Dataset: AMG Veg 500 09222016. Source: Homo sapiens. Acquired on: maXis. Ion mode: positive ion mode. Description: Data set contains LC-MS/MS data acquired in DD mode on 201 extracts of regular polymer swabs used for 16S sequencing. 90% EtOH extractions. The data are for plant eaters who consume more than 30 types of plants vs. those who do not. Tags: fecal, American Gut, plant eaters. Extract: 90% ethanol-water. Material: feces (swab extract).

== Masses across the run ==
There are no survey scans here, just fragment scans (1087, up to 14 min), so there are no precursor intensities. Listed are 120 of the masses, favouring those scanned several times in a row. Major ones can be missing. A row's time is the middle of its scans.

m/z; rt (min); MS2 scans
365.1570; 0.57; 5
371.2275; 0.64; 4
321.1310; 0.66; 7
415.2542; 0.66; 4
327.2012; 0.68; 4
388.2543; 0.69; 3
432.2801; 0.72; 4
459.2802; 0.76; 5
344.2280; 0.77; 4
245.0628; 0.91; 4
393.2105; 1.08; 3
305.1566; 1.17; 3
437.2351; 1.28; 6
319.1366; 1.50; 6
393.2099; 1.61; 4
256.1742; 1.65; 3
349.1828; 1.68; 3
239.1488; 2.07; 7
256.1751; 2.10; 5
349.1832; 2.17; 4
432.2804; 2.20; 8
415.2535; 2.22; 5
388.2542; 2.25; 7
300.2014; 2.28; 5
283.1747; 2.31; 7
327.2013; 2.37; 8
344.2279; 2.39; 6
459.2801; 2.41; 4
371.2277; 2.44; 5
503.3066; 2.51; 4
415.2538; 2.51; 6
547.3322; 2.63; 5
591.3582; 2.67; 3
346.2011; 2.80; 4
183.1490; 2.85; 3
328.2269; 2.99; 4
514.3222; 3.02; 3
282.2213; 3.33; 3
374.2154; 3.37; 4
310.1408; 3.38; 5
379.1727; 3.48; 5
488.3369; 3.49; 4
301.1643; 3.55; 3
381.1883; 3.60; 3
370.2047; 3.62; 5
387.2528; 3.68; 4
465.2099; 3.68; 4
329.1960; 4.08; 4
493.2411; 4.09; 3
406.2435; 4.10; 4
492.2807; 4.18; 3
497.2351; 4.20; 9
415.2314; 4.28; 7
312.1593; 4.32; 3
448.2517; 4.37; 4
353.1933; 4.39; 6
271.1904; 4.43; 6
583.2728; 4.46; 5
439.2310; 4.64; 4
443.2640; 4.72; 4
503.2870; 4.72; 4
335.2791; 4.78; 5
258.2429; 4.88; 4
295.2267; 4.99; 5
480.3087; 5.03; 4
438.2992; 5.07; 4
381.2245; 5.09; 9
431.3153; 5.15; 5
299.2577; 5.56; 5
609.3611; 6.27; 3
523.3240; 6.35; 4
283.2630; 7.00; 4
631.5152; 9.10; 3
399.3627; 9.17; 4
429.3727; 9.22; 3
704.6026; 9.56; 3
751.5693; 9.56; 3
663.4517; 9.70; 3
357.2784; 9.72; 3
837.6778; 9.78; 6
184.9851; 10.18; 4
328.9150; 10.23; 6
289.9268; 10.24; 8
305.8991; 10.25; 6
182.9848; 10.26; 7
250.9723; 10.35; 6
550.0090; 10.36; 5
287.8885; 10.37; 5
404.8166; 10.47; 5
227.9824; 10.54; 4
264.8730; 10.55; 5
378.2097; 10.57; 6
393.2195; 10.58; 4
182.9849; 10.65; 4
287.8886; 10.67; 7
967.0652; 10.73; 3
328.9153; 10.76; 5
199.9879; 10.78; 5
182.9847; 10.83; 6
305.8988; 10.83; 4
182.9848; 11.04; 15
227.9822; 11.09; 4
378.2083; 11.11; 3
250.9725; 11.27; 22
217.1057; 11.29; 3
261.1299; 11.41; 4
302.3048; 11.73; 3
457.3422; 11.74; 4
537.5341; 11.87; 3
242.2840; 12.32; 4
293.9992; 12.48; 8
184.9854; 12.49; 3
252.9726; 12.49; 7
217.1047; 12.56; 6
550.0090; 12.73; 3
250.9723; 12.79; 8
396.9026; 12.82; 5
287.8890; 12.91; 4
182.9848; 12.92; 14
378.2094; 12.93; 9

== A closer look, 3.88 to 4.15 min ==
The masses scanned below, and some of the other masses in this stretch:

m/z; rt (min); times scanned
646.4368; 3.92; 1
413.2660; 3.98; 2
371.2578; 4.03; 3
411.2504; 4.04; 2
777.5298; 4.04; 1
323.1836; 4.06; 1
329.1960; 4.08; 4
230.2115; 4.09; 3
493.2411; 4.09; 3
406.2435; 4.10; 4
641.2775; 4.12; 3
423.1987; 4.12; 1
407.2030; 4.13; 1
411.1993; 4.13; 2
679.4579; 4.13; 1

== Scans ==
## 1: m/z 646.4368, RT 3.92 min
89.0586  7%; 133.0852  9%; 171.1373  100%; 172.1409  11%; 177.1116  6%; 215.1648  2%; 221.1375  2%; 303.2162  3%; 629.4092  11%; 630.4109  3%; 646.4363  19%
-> [M+NH4]+ of C30H60O13, probably CCCCCCCC(=O)OCCOCCOCCOCCOCCOCCOCCOCCOCCOCCOCCO. Confidence 0.73. Class: Fatty Acyls.
Ranked candidates for C30H60O13 [M+NH4]+: CCCCCCCC(=O)OCCOCCOCCOCCOCCOCCOCCOCCOCCOCCOCCO, p=0.73; CCCCC(CC)C(=O)OCCOCCOCCOCCOCCOCCOCCOCCOCCOCCOCCO, p=0.07; something else, p=0.20
Peak assignments: 89.0586 = C4H9O2+; 133.0852 = C6H13O3+; 171.1373 = C10H19O2+; 177.1116 = C8H17O4+; 629.4092 = C30H61O13+ loss of NH3; 646.4363 = C30H64NO13+ precursor

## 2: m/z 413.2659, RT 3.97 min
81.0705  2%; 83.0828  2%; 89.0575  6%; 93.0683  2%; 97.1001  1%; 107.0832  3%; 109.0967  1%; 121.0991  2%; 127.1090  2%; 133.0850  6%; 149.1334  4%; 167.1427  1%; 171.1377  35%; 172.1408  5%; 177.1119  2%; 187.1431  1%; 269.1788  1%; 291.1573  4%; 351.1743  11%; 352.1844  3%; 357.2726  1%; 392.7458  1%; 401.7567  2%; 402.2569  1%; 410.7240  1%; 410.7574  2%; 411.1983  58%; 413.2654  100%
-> Tentative composition C24H38NaO4+. A better scan would help confirm this.

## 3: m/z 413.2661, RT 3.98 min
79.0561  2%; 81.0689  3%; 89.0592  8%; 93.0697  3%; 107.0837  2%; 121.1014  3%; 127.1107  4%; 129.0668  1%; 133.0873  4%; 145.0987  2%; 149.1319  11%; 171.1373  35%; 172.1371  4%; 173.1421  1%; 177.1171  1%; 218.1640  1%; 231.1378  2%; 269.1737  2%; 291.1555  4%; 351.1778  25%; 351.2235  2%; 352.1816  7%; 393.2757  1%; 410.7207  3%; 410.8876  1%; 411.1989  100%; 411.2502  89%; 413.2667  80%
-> Small ions: 171.1373 C10H19O2+, 149.1319 C11H17+, 89.0592 C4H9O2+. Formula: undetermined. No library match.

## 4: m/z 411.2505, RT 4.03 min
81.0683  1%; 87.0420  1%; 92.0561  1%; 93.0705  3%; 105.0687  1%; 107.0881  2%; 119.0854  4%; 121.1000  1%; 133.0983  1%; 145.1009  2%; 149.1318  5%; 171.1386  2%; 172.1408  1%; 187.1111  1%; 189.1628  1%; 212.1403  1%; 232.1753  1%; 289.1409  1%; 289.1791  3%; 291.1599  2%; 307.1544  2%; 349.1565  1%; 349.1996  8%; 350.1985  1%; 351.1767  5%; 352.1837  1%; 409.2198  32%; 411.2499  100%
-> Composition C24H36NaO4+; not identified further. This ion alone may not settle the call.

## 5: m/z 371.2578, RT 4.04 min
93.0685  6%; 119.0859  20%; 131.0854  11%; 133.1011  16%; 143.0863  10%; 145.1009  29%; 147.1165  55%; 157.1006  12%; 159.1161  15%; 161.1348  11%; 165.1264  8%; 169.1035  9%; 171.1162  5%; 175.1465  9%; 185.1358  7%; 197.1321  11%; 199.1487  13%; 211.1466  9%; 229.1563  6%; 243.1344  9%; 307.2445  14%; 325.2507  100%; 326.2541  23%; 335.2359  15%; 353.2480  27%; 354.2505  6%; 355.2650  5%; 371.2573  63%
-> Composition C24H35O3+; not identified further. Confidence 1.00. Class: Steroids and steroid derivatives.
Peak assignments: 93.0685 = C7H9+; 131.0854 = C10H11+; 133.1011 = C10H13+; 145.1009 = C11H13+; 147.1165 = C11H15+; 157.1006 = C12H13+; 159.1161 = C12H15+; 165.1264 = C11H17O+; 171.1162 = C13H15+; 175.1465 = C13H19+; 197.1321 = C15H17+; 211.1466 = C16H19+; 325.2507 = C23H33O+ loss of CH2O2; 335.2359 = C24H31O+ loss of 2 H2O; 371.2573 = C24H35O3+ precursor

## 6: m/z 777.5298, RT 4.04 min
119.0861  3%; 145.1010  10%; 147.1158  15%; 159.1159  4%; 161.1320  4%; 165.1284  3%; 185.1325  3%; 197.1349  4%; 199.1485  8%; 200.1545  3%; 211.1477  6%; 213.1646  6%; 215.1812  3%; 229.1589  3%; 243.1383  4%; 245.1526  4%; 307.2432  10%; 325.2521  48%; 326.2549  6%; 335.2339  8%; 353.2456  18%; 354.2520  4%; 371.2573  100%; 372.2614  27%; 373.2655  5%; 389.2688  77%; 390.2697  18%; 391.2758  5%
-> Composition C48H73O8+; not identified further. Confidence 1.00. Class: Steroids and steroid derivatives.
Peak assignments: 145.1010 = C11H13+; 147.1158 = C11H15+; 159.1159 = C12H15+; 211.1477 = C16H19+; 325.2521 = C23H33O+; 335.2339 = C24H31O+; 353.2456 = C24H33O2+; 371.2573 = C24H35O3+

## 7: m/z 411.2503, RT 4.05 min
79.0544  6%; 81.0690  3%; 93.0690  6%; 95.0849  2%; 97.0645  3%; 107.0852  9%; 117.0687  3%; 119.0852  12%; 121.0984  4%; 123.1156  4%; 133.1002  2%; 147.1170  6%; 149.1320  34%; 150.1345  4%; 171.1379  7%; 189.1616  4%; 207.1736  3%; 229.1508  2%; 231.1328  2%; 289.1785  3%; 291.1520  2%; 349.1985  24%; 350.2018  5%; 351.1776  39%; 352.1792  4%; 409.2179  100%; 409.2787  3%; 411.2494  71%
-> Composition C24H36NaO4+; not identified further. This ion alone may not settle the call.

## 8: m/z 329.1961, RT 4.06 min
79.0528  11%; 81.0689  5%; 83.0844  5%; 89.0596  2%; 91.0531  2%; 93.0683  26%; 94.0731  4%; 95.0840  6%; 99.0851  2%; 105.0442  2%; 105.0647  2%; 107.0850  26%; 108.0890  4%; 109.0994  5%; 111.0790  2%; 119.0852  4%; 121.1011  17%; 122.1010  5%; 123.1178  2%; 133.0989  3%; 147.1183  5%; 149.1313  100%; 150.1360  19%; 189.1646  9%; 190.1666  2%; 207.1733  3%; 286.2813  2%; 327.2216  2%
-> C17H29O6+; most likely C17H28O6 as [M+H]+. No structure assigned. A better scan would help confirm this. Confidence 0.88.
Peak assignments: 81.0689 = C6H9+; 83.0844 = C6H11+; 107.0850 = C8H11+; 119.0852 = C9H11+; 121.1011 = C9H13+; 149.1313 = C11H17+

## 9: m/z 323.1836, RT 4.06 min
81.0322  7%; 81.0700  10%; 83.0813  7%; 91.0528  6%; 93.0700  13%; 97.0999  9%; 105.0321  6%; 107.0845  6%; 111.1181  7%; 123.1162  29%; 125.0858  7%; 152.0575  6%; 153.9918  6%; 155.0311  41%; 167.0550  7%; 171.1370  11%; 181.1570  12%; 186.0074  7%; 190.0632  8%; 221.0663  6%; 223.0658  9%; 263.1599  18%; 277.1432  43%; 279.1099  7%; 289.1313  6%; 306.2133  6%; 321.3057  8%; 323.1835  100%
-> Small ions: 171.1370 C10H19O2+, 123.1162 C9H15+, 107.0845 C8H11+, 93.0700 C7H9+, 81.0700 C6H9+. Formula: undetermined. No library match.

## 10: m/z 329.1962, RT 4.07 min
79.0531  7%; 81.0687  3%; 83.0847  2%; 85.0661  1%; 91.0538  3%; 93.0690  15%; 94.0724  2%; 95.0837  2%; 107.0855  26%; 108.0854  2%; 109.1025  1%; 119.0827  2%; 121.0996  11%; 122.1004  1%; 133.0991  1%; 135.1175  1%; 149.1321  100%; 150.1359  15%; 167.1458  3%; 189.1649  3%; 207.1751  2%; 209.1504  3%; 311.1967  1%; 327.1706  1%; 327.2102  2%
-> C17H29O6+; most likely C17H28O6 as [M+H]+. No structure assigned. Confidence 0.90. Class: Carboxylic acids and derivatives.
Peak assignments: 79.0531 = C6H7+; 93.0690 = C7H9+; 107.0855 = C8H11+; 149.1321 = C11H17+

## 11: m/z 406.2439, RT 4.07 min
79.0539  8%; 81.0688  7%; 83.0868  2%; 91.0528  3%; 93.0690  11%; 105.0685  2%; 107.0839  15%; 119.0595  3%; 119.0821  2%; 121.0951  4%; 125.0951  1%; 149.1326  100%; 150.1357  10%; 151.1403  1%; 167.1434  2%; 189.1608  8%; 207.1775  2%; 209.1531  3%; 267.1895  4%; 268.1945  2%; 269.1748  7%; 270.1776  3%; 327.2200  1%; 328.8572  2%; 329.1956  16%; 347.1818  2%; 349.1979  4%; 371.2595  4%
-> C19H36NO8+; most likely C19H32O8 as [M+NH4]+. No structure assigned. Confidence 0.92. Class: Carboxylic acids and derivatives. This ion alone may not settle the call.
Peak assignments: 79.0539 = C6H7+; 81.0688 = C6H9+; 93.0690 = C7H9+; 149.1326 = C11H17+

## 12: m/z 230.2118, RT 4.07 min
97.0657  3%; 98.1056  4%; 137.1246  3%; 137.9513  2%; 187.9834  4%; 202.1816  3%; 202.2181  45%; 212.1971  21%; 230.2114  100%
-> Composition C13H28NO2+; not identified further. A better scan would help confirm this.

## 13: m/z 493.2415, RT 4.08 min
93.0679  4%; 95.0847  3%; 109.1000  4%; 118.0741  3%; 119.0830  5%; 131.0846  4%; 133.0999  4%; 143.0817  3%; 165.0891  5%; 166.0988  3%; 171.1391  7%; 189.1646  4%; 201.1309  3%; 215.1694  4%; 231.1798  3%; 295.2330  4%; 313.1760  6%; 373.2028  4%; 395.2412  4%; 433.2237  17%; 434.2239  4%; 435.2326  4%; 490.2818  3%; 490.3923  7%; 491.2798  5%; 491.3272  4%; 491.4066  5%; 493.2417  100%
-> Precursor loses C6H12O6 to 313.1760. Small ions: 133.0999 C10H13+, 131.0846 C10H11+, 109.1000 C8H13+, 95.0847 C7H11+. Formula: undetermined. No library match.

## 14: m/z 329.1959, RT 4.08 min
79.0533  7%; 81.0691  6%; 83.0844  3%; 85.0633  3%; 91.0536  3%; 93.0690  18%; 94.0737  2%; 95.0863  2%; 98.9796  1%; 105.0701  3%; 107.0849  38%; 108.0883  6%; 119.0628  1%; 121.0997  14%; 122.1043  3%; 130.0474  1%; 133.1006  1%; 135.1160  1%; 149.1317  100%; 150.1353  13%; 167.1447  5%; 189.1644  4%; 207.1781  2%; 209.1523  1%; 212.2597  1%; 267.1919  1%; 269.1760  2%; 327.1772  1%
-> C17H29O6+; most likely C17H28O6 as [M+H]+. No structure assigned. Confidence 0.90. Class: Carboxylic acids and derivatives.
Peak assignments: 79.0533 = C6H7+; 81.0691 = C6H9+; 93.0690 = C7H9+; 107.0849 = C8H11+; 121.0997 = C9H13+; 149.1317 = C11H17+

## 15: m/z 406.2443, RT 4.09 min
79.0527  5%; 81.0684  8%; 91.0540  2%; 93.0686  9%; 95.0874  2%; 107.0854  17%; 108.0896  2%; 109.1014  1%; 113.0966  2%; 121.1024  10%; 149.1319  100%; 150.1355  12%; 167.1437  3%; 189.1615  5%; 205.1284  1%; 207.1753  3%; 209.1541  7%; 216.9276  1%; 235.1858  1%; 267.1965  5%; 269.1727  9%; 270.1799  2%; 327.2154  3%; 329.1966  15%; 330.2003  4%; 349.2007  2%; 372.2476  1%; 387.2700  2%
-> C19H36NO8+; most likely C19H32O8 as [M+NH4]+. No structure assigned. This ion alone may not settle the call. Confidence 0.81.
Peak assignments: 93.0686 = C7H9+; 107.0854 = C8H11+; 149.1319 = C11H17+; 269.1727 = C15H25O4+

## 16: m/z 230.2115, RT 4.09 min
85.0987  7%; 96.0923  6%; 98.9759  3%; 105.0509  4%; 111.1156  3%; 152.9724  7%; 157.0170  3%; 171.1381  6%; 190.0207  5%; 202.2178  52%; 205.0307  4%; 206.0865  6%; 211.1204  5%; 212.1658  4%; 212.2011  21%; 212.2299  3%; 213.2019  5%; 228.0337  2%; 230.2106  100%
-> Composition C13H28NO2+; not identified further. A better scan would help confirm this.

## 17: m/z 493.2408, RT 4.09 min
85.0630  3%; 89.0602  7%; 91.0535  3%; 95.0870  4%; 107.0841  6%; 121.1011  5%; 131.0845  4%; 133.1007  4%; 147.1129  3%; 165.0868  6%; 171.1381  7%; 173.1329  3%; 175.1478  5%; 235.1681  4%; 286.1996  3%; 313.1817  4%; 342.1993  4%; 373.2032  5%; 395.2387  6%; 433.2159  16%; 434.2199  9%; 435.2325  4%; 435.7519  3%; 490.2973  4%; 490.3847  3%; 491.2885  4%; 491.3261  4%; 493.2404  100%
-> Tentative composition C24H38NaO9+. Confidence 0.80.
Peak assignments: 89.0602 = C4H9O2+; 91.0535 = C7H7+; 107.0841 = C8H11+; 121.1011 = C9H13+; 131.0845 = C10H11+; 133.1007 = C10H13+; 165.0868 = C8H14NaO2+; 175.1478 = C13H19+; 235.1681 = C15H23O2+; 395.2387 = C20H36NaO6+ loss of C4H2O3; 433.2159 = C22H34NaO7+ loss of C2H4O2; 435.2325 = C22H36NaO7+ loss of C2H2O2; 493.2404 = C24H38NaO9+ precursor

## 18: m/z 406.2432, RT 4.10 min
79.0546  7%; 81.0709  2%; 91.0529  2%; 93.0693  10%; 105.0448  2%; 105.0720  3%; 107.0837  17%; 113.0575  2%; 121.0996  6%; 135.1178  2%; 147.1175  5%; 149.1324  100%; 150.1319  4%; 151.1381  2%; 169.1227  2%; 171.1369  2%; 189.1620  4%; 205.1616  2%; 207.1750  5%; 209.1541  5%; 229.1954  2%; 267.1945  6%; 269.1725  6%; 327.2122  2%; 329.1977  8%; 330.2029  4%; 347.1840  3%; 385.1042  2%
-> C19H36NO8+; most likely C19H32O8 as [M+NH4]+. No structure assigned. Confidence 0.91. Class: Carboxylic acids and derivatives. This ion alone may not settle the call.
Peak assignments: 79.0546 = C6H7+; 93.0693 = C7H9+; 121.0996 = C9H13+; 149.1324 = C11H17+; 267.1945 = C16H27O3+; 269.1725 = C15H25O4+

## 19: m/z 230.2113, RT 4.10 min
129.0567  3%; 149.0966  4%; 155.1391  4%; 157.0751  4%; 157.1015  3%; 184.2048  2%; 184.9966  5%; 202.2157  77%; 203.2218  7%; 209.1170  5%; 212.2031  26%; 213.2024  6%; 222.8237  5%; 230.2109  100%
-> C13H28NO2+; most likely C13H27NO2 as [M+H]+. No structure assigned. A better scan would help confirm this. Confidence 0.80.
Peak assignments: 202.2157 = C12H28NO+ loss of CO; 230.2109 = C13H28NO2+ precursor

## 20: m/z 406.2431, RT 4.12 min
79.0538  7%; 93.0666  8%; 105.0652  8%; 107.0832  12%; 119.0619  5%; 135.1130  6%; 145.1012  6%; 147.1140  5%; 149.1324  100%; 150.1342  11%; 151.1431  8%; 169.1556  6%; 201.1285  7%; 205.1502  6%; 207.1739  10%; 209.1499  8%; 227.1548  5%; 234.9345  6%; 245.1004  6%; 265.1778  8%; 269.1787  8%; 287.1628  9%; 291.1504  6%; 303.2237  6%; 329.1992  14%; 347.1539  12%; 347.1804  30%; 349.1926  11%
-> C19H36NO8+; most likely C19H32O8 as [M+NH4]+. No structure assigned. Confidence 0.79.
Ranked candidates for C19H32O8 [M+NH4]+: Dihydroroseoside, CC(C=CC1(O)C(C)CC(=O)CC1(C)C)OC1OC(CO)C(O)C(O)C1O, p=0.09; Rehmaionoside C, CC(=O)C=CC1(O)C(C)(C)CCCC1(C)OC1OC(CO)C(O)C(O)C1O, p=0.06; CCC=CCC1C(CC(=O)OC)CCC1OC1OC(CO)C(O)C(O)C1O, p=0.04; something else, p=0.81
Peak assignments: 79.0538 = C6H7+; 145.1012 = C11H13+; 149.1324 = C11H17+; 207.1739 = C14H23O+; 245.1004 = C11H17O6+; 265.1778 = C16H25O3+; 287.1628 = C18H23O3+

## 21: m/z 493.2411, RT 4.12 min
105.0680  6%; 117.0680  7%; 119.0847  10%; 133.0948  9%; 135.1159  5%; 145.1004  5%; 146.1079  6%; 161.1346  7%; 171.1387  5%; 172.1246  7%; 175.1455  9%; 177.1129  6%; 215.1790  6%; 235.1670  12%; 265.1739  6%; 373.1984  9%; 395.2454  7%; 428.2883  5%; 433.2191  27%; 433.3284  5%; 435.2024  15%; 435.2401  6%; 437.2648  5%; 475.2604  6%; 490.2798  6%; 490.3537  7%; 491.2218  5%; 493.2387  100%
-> Tentative composition C24H38NaO9+.

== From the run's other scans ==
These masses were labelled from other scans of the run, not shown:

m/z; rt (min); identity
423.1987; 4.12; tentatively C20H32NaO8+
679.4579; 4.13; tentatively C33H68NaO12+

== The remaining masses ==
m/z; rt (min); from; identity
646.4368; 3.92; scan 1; likely CCCCCCCC(=O)OCCOCCOCCOCCOCCOCCOCCOCCOCCOCCOCCO, C30H60O13 [M+NH4]+, usually a lab contaminant
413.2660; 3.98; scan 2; tentatively C24H38NaO4+
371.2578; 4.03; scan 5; C24H35O3+
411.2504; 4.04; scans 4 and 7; probably C24H36NaO4+
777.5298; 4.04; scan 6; C48H73O8+
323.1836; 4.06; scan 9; not assigned
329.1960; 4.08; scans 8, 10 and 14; probably C17H28O6 [M+H]+
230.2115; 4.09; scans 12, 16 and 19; probably C13H27NO2 [M+H]+
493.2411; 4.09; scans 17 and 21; tentatively C24H38NaO9+
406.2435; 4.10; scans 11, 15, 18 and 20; probably C19H32O8 [M+NH4]+
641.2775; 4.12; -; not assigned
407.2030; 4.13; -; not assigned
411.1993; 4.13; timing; probably [M+Na]+ of the molecule that gives 406.2435 (C19H32O8)

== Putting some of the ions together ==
- At 4.10 min, 2 masses probably come from one molecule, C19H32O8: 406.2435 [M+NH4]+ and 411.1993 [M+Na]+.